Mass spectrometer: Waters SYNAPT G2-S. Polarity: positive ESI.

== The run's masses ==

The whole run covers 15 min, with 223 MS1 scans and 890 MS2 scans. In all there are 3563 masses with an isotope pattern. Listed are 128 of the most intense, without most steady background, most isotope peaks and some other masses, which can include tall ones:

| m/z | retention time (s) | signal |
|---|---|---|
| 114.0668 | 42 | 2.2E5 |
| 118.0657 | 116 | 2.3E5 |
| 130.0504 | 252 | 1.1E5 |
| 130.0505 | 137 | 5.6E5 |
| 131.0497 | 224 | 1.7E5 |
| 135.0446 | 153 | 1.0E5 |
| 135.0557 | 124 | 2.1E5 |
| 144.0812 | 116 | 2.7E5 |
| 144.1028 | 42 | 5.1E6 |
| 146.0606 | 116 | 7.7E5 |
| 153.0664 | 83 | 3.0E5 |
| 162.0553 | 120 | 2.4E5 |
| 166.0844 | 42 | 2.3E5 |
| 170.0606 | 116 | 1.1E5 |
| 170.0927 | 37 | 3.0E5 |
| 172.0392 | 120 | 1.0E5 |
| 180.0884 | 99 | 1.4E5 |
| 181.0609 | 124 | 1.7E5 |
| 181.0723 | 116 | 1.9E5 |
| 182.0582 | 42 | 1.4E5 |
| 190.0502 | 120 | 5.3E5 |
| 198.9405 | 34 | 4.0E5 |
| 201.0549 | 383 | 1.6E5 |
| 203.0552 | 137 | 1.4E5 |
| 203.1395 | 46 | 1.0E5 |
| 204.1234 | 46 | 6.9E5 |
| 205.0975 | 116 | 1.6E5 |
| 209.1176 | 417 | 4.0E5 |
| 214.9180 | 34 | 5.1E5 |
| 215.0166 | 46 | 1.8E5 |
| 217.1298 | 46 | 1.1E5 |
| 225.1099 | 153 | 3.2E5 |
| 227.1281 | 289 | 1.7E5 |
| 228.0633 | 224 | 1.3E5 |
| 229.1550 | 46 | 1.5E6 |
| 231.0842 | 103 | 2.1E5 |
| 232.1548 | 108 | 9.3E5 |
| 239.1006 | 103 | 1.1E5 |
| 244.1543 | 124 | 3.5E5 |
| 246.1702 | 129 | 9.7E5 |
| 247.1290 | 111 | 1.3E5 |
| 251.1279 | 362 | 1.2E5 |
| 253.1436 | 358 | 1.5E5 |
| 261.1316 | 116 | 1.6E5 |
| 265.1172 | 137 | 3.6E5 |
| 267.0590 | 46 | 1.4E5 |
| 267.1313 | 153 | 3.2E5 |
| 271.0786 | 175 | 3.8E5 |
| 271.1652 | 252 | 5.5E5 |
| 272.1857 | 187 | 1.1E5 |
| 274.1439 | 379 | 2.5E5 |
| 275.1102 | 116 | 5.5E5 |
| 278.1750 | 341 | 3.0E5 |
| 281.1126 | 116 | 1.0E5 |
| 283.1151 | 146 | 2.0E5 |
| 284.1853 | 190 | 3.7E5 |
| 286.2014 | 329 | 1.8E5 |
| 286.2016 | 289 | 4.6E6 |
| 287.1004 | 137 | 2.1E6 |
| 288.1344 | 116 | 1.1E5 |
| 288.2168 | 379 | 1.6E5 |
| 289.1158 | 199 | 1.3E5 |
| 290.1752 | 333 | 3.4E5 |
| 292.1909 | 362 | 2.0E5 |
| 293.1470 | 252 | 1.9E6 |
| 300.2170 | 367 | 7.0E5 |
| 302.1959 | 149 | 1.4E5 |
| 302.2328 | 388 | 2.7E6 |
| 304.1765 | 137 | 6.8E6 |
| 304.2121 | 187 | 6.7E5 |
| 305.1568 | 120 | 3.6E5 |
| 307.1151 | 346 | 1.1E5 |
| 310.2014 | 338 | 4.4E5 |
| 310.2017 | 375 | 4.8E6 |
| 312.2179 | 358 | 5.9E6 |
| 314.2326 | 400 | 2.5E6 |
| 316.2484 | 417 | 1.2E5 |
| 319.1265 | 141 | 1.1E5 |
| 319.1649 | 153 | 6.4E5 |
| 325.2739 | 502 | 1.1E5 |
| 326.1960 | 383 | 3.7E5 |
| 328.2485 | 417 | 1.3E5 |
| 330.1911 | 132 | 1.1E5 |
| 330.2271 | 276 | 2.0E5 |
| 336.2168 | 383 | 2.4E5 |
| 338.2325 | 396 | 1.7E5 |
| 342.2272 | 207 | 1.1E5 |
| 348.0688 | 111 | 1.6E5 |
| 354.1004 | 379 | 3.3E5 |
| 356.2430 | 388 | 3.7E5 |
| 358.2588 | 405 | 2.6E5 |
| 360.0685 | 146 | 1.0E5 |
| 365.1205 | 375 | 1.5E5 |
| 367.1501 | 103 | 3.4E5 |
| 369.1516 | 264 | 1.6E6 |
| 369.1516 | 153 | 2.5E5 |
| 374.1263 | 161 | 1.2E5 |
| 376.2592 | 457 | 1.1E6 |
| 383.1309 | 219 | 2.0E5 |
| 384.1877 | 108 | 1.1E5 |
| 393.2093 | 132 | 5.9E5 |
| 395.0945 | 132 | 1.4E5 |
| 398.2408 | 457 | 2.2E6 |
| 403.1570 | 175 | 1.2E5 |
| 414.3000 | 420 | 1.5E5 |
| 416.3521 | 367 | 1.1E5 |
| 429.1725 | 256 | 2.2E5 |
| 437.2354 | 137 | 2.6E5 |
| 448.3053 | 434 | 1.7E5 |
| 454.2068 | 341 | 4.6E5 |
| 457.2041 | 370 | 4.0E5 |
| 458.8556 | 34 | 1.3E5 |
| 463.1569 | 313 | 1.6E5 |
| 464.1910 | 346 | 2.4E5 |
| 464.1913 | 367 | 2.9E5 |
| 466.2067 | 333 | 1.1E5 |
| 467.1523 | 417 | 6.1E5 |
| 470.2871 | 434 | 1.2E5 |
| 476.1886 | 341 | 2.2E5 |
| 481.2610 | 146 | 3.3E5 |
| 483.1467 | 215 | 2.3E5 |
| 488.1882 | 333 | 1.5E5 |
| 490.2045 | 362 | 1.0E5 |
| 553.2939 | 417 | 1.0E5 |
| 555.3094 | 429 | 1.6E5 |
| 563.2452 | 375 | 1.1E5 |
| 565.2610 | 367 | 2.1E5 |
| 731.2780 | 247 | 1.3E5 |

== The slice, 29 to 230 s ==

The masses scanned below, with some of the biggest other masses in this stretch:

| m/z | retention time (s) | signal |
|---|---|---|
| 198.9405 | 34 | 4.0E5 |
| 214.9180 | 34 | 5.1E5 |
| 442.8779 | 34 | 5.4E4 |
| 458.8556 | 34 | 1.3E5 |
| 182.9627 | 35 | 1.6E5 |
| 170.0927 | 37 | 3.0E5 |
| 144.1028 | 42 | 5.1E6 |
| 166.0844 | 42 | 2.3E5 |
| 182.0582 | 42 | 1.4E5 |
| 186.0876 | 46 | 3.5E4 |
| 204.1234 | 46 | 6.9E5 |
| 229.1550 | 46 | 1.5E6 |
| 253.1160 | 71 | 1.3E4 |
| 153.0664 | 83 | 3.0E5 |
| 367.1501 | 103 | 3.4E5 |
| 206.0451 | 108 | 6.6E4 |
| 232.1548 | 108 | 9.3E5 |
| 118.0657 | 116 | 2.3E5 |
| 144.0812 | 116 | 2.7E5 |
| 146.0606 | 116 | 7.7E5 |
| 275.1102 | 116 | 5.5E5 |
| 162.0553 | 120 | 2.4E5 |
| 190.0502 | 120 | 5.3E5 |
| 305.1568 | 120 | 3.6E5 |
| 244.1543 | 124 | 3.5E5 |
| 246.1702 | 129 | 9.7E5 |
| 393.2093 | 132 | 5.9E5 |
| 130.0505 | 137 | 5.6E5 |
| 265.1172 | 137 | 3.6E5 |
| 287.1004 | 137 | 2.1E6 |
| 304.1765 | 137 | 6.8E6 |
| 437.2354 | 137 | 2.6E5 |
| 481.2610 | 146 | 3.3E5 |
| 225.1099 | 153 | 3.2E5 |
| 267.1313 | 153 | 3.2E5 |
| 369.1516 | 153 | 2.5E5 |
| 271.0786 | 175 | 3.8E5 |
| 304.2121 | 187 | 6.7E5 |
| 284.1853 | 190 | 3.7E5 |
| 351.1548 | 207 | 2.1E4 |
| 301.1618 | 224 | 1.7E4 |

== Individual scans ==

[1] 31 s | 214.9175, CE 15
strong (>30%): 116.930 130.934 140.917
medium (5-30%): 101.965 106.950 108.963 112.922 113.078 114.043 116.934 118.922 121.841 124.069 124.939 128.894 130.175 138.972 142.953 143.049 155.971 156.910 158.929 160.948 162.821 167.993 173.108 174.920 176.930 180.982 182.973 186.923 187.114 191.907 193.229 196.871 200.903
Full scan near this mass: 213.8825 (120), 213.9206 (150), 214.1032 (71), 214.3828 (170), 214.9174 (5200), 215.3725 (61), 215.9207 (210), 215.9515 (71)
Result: Likely inorganic or metal-containing ion. This scan alone may not settle the call.

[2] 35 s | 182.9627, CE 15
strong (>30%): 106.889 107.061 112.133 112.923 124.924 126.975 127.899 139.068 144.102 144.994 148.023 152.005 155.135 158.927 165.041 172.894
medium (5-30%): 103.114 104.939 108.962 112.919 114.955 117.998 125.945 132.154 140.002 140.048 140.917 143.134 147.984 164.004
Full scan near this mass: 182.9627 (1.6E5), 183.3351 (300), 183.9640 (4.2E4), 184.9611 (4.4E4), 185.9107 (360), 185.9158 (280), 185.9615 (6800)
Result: Losses from the precursor: C3H6 to 140.917, C2H2O3 to 108.962. Formula: undetermined. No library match.

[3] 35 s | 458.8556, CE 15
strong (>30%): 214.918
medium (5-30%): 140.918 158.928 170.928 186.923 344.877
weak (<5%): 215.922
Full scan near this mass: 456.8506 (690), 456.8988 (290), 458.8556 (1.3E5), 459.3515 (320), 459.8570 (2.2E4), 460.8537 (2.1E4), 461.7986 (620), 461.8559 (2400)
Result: Likely inorganic or metal-containing ion.

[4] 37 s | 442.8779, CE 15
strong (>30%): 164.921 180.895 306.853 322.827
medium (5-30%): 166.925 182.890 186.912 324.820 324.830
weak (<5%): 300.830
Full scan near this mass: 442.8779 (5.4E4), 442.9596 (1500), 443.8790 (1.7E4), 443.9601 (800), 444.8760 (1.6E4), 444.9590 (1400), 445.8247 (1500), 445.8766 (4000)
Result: Likely inorganic or metal-containing ion.

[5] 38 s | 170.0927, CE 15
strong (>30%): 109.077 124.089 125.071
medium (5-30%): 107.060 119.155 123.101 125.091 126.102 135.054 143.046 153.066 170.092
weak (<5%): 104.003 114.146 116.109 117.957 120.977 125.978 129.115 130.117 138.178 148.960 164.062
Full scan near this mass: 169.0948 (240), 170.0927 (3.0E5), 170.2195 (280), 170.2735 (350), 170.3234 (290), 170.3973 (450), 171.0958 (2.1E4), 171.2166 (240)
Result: C7H12N3O2+; most likely C7H11N3O2 as [M+H]+. No structure assigned. This scan alone may not settle the call.
Peak formulas, by exact mass: m/z 170.092 C7H12N3O2+ (precursor); m/z 153.066 C7H9N2O2+ (NH3 lost); m/z 135.054 C7H7N2O+ (H2O + NH3 lost); m/z 126.102 C6H12N3+ (CO2 lost); m/z 125.071 C6H9N2O+ (CH3NO lost); m/z 109.077 C6H9N2+ (CH3NO2 lost); m/z 107.060 C6H7N2+ (CH5NO2 lost)
Structure candidates for C7H11N3O2 [M+H]+, most likely first: 1-Methyl-L-histidine, Cn1cnc(CC(N)C(=O)O)c1, p=0.21; 3-methylhistidine, Cn1cncc1CC(N)C(=O)O, p=0.03; other, p=0.76

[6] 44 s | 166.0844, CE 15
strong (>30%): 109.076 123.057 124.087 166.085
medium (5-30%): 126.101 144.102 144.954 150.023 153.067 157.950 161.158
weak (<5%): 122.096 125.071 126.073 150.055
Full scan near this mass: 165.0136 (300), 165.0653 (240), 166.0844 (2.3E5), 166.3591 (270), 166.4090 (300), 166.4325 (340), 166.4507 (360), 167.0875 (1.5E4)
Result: Tentative composition C7H13NNaO2+. This scan alone may not settle the call.

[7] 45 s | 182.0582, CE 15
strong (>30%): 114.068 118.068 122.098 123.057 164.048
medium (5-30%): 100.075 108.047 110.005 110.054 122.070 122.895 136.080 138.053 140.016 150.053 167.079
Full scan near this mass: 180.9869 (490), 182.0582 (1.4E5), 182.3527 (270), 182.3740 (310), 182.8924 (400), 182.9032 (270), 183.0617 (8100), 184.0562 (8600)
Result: Comes out with scan 6, and together they fit one molecule, C7H13NO2, as [M+Na]+ there and [M+K]+ here. The ion is then C7H13KNO2+.

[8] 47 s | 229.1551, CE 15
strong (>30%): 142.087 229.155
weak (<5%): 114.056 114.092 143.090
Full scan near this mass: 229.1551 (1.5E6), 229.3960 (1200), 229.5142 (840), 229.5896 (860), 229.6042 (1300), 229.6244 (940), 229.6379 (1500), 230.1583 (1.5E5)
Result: Tentatively Tmap, CC(C(=O)N1CCCC1C(=O)[O-])[N+](C)(C)C (C11H21N2O3, [M]+).
Peak formulas, by exact mass: m/z 229.155 C11H21N2O3+ (precursor); m/z 142.087 C7H12NO2+ (C4H9NO lost); m/z 114.092 C6H12NO+; m/z 114.056 C5H8NO2+
Structure candidates, most likely first: Tmap, CC(C(=O)N1CCCC1C(=O)[O-])[N+](C)(C)C as [M]+, p=0.69; C[N+](C)(C)CCC(=O)N1CCCC1C(=O)O as [M]+ (in silico), p=0.03; other, p=0.28

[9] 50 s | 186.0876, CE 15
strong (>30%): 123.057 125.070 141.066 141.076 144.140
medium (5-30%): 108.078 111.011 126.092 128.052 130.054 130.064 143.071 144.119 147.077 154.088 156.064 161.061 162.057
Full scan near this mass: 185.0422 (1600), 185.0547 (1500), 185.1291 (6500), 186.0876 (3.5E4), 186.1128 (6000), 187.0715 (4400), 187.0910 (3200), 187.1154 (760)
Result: Losses from the precursor: CH3NO to 141.066. Formula: undetermined. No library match.

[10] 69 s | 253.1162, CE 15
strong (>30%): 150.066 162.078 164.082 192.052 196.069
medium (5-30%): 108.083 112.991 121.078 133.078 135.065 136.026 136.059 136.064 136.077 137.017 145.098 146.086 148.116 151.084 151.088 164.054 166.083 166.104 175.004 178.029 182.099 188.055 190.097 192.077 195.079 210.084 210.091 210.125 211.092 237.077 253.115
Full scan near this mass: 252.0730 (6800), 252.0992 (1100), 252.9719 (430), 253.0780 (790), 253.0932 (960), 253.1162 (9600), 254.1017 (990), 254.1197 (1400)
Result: Ranked ion formulas (unconfirmed): C12H17N2O4+ 0.08. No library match.

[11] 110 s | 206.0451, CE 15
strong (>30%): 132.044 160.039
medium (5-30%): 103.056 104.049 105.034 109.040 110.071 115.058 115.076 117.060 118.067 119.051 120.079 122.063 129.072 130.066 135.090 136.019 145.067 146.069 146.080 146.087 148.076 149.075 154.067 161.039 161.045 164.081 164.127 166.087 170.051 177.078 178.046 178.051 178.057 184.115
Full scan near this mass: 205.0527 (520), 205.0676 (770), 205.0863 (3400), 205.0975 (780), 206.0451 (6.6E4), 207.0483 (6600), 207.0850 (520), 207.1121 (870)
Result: The ion is C10H8NO4+.
Peak formulas, by exact mass: m/z 178.051 C9H8NO3+ (CO lost); m/z 160.039 C9H6NO2+ (CH2O2 lost); m/z 132.044 C8H6NO+ (C2H2O3 lost); m/z 105.034 C7H5O+; m/z 104.049 C7H6N+

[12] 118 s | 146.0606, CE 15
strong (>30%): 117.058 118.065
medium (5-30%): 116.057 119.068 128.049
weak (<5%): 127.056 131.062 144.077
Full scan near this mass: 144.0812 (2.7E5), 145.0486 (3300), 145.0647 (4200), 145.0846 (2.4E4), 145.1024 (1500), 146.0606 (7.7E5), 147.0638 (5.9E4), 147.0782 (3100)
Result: The ion is C9H8NO+. May be an in-source fragment.
Peak formulas, by exact mass: m/z 128.049 C9H6N+ (H2O lost); m/z 118.065 C8H8N+ (CO lost)

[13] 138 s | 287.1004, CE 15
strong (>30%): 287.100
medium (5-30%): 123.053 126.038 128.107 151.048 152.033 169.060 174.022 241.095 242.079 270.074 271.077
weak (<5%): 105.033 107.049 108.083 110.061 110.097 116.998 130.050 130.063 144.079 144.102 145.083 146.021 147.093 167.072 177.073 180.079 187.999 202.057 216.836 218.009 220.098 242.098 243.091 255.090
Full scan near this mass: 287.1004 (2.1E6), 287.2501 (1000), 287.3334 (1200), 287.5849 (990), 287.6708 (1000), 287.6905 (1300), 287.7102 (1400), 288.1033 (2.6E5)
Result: The ion is C13H16N2NaO4+. Class: Carboxylic acids and derivatives.
Peak formulas, by exact mass: m/z 287.100 C13H16N2NaO4+ (precursor); m/z 270.074 C13H13NNaO4+ (NH3 lost); m/z 242.079 C12H13NNaO3+ (CH3NO lost); m/z 241.095 C12H14N2NaO2+ (CH2O2 lost); m/z 220.098 C12H14NO3+ (CH2NNaO lost); m/z 180.079 C11H11NNa+; m/z 169.060 C7H9N2O3+; m/z 152.033 C5H7NNaO3+; m/z 151.048 C5H8N2NaO2+; m/z 146.021 C6H5NNaO2+; m/z 144.102 C7H14NO2+; m/z 144.079 C8H11NNa+; m/z 130.063 C7H9NNa+; m/z 130.050 C5H8NO3+; m/z 128.107 C7H14NO+; m/z 123.053 C4H8N2NaO+; m/z 110.097 C7H12N+; m/z 110.061 C6H8NO+; m/z 107.049 C7H7O+; m/z 105.033 C7H5O+

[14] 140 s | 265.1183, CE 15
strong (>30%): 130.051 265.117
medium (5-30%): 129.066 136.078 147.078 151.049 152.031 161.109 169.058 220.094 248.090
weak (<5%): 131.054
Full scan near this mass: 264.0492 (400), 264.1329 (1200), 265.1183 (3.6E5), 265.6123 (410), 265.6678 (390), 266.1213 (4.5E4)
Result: Likely Phenylacetylglutamine, NC(=O)CCC(NC(=O)Cc1ccccc1)C(=O)O or a close isomer (C13H16N2O4, [M+H]+). Class: Carboxylic acids and derivatives.
Peak formulas, by exact mass: m/z 265.117 C13H17N2O4+ (precursor); m/z 248.090 C13H14NO4+ (NH3 lost); m/z 161.109 C10H13N2+; m/z 147.078 C5H11N2O3+; m/z 130.051 C5H8NO3+; m/z 129.066 C5H9N2O2+
Structure candidates for C13H16N2O4 [M+H]+, most likely first: Phenylacetylglutamine, NC(=O)CCC(NC(=O)Cc1ccccc1)C(=O)O, p=0.32; other, p=0.68

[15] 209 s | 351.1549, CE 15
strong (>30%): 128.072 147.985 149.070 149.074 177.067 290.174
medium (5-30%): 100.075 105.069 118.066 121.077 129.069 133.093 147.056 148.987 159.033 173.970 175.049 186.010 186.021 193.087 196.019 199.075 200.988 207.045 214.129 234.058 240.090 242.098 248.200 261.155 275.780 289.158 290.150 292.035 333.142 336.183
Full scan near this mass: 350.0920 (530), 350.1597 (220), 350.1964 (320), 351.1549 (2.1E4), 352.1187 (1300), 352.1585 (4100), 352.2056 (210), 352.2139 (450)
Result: Tentative composition C17H23N2O6+. This scan alone may not settle the call.
Peak formulas, by exact mass: m/z 333.142 C17H21N2O5+ (H2O lost); m/z 199.075 C13H11O2+; m/z 193.087 C11H13O3+; m/z 177.067 C9H9N2O2+; m/z 175.049 C9H7N2O2+; m/z 149.070 C8H9N2O+; m/z 147.056 C8H7N2O+; m/z 129.069 C10H9+; m/z 128.072 C6H10NO2+; m/z 121.077 C7H9N2+; m/z 118.066 C8H8N+; m/z 105.069 C8H9+; m/z 100.075 C5H10NO+

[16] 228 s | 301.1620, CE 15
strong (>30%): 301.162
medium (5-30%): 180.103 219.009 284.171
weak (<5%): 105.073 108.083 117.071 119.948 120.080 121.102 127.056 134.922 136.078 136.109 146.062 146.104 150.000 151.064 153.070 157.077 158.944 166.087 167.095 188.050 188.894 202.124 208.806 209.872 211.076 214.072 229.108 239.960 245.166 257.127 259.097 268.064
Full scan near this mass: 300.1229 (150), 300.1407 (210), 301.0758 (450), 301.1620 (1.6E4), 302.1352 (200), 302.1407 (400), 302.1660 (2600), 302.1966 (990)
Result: By mass alone: 121.102 C9H13+, 117.071 C9H9+. Formula: undetermined. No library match.

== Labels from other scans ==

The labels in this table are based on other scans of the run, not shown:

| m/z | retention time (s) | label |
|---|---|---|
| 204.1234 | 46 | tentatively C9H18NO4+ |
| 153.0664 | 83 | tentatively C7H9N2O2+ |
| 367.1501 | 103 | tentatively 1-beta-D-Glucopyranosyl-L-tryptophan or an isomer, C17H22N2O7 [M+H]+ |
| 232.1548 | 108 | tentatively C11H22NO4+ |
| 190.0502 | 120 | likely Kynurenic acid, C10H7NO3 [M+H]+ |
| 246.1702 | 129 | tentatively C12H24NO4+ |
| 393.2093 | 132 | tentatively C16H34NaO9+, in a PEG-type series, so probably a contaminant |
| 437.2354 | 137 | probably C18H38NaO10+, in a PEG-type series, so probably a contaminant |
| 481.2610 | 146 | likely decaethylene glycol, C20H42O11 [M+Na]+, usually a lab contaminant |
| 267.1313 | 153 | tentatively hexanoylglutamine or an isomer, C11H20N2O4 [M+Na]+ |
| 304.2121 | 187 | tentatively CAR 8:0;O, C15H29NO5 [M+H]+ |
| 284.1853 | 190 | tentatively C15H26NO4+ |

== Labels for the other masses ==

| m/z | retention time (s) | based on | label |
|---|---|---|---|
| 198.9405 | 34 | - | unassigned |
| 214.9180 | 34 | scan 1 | probably an inorganic or metal-containing ion |
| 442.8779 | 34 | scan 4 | probably an inorganic or metal-containing ion |
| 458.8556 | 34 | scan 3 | probably an inorganic or metal-containing ion |
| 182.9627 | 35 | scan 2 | unassigned |
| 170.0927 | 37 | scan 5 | probably C7H11N3O2 [M+H]+ |
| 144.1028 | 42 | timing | probably [M+H]+ of the molecule that gives 166.0844 (tentatively C7H13NO2) |
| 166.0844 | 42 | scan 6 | tentatively C7H13NNaO2+, which with 144.1028 and 182.0582 fits [M+Na]+ of C7H13NO2 |
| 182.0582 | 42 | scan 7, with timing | probably [M+K]+ of the molecule that gives 166.0844 (tentatively C7H13NO2) |
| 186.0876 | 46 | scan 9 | unassigned |
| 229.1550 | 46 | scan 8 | tentatively Tmap, C11H21N2O3 [M]+ |
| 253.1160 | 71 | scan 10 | unassigned |
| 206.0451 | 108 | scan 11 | C10H8NO4+ |
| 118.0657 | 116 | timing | probably an in-source fragment of the molecule that gives 146.0606 (C9H8NO+) |
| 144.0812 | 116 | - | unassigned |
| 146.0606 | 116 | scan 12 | probably C9H8NO+ |
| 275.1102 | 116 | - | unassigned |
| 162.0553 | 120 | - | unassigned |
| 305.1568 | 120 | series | likely an ethoxylated polymer, in a series with steps of C2H4O |
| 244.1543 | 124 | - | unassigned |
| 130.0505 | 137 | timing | probably an in-source fragment of the molecule that gives 265.1172 (likely Phenylacetylglutamine or an isomer) |
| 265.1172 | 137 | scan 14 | likely Phenylacetylglutamine or an isomer, C13H16N2O4 [M+H]+ |
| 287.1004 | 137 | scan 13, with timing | probably [M+Na]+ of the molecule that gives 265.1172 (likely Phenylacetylglutamine or an isomer) |
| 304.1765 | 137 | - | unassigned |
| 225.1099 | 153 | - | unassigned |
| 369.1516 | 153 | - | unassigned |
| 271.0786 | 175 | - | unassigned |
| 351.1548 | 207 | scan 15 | tentatively C17H23N2O6+ |
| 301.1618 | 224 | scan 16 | unassigned |

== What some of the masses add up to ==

- At 42 s, 3 masses probably come from one molecule, C7H13NO2: 166.0844 [M+Na]+, 144.1028 [M+H]+ and 182.0582 [M+K]+.
- At 137 s, 3 masses probably come from one molecule, likely Phenylacetylglutamine or an isomer (C13H16N2O4): 265.1172 [M+H]+, 287.1004 [M+Na]+ and 130.0505 fragment.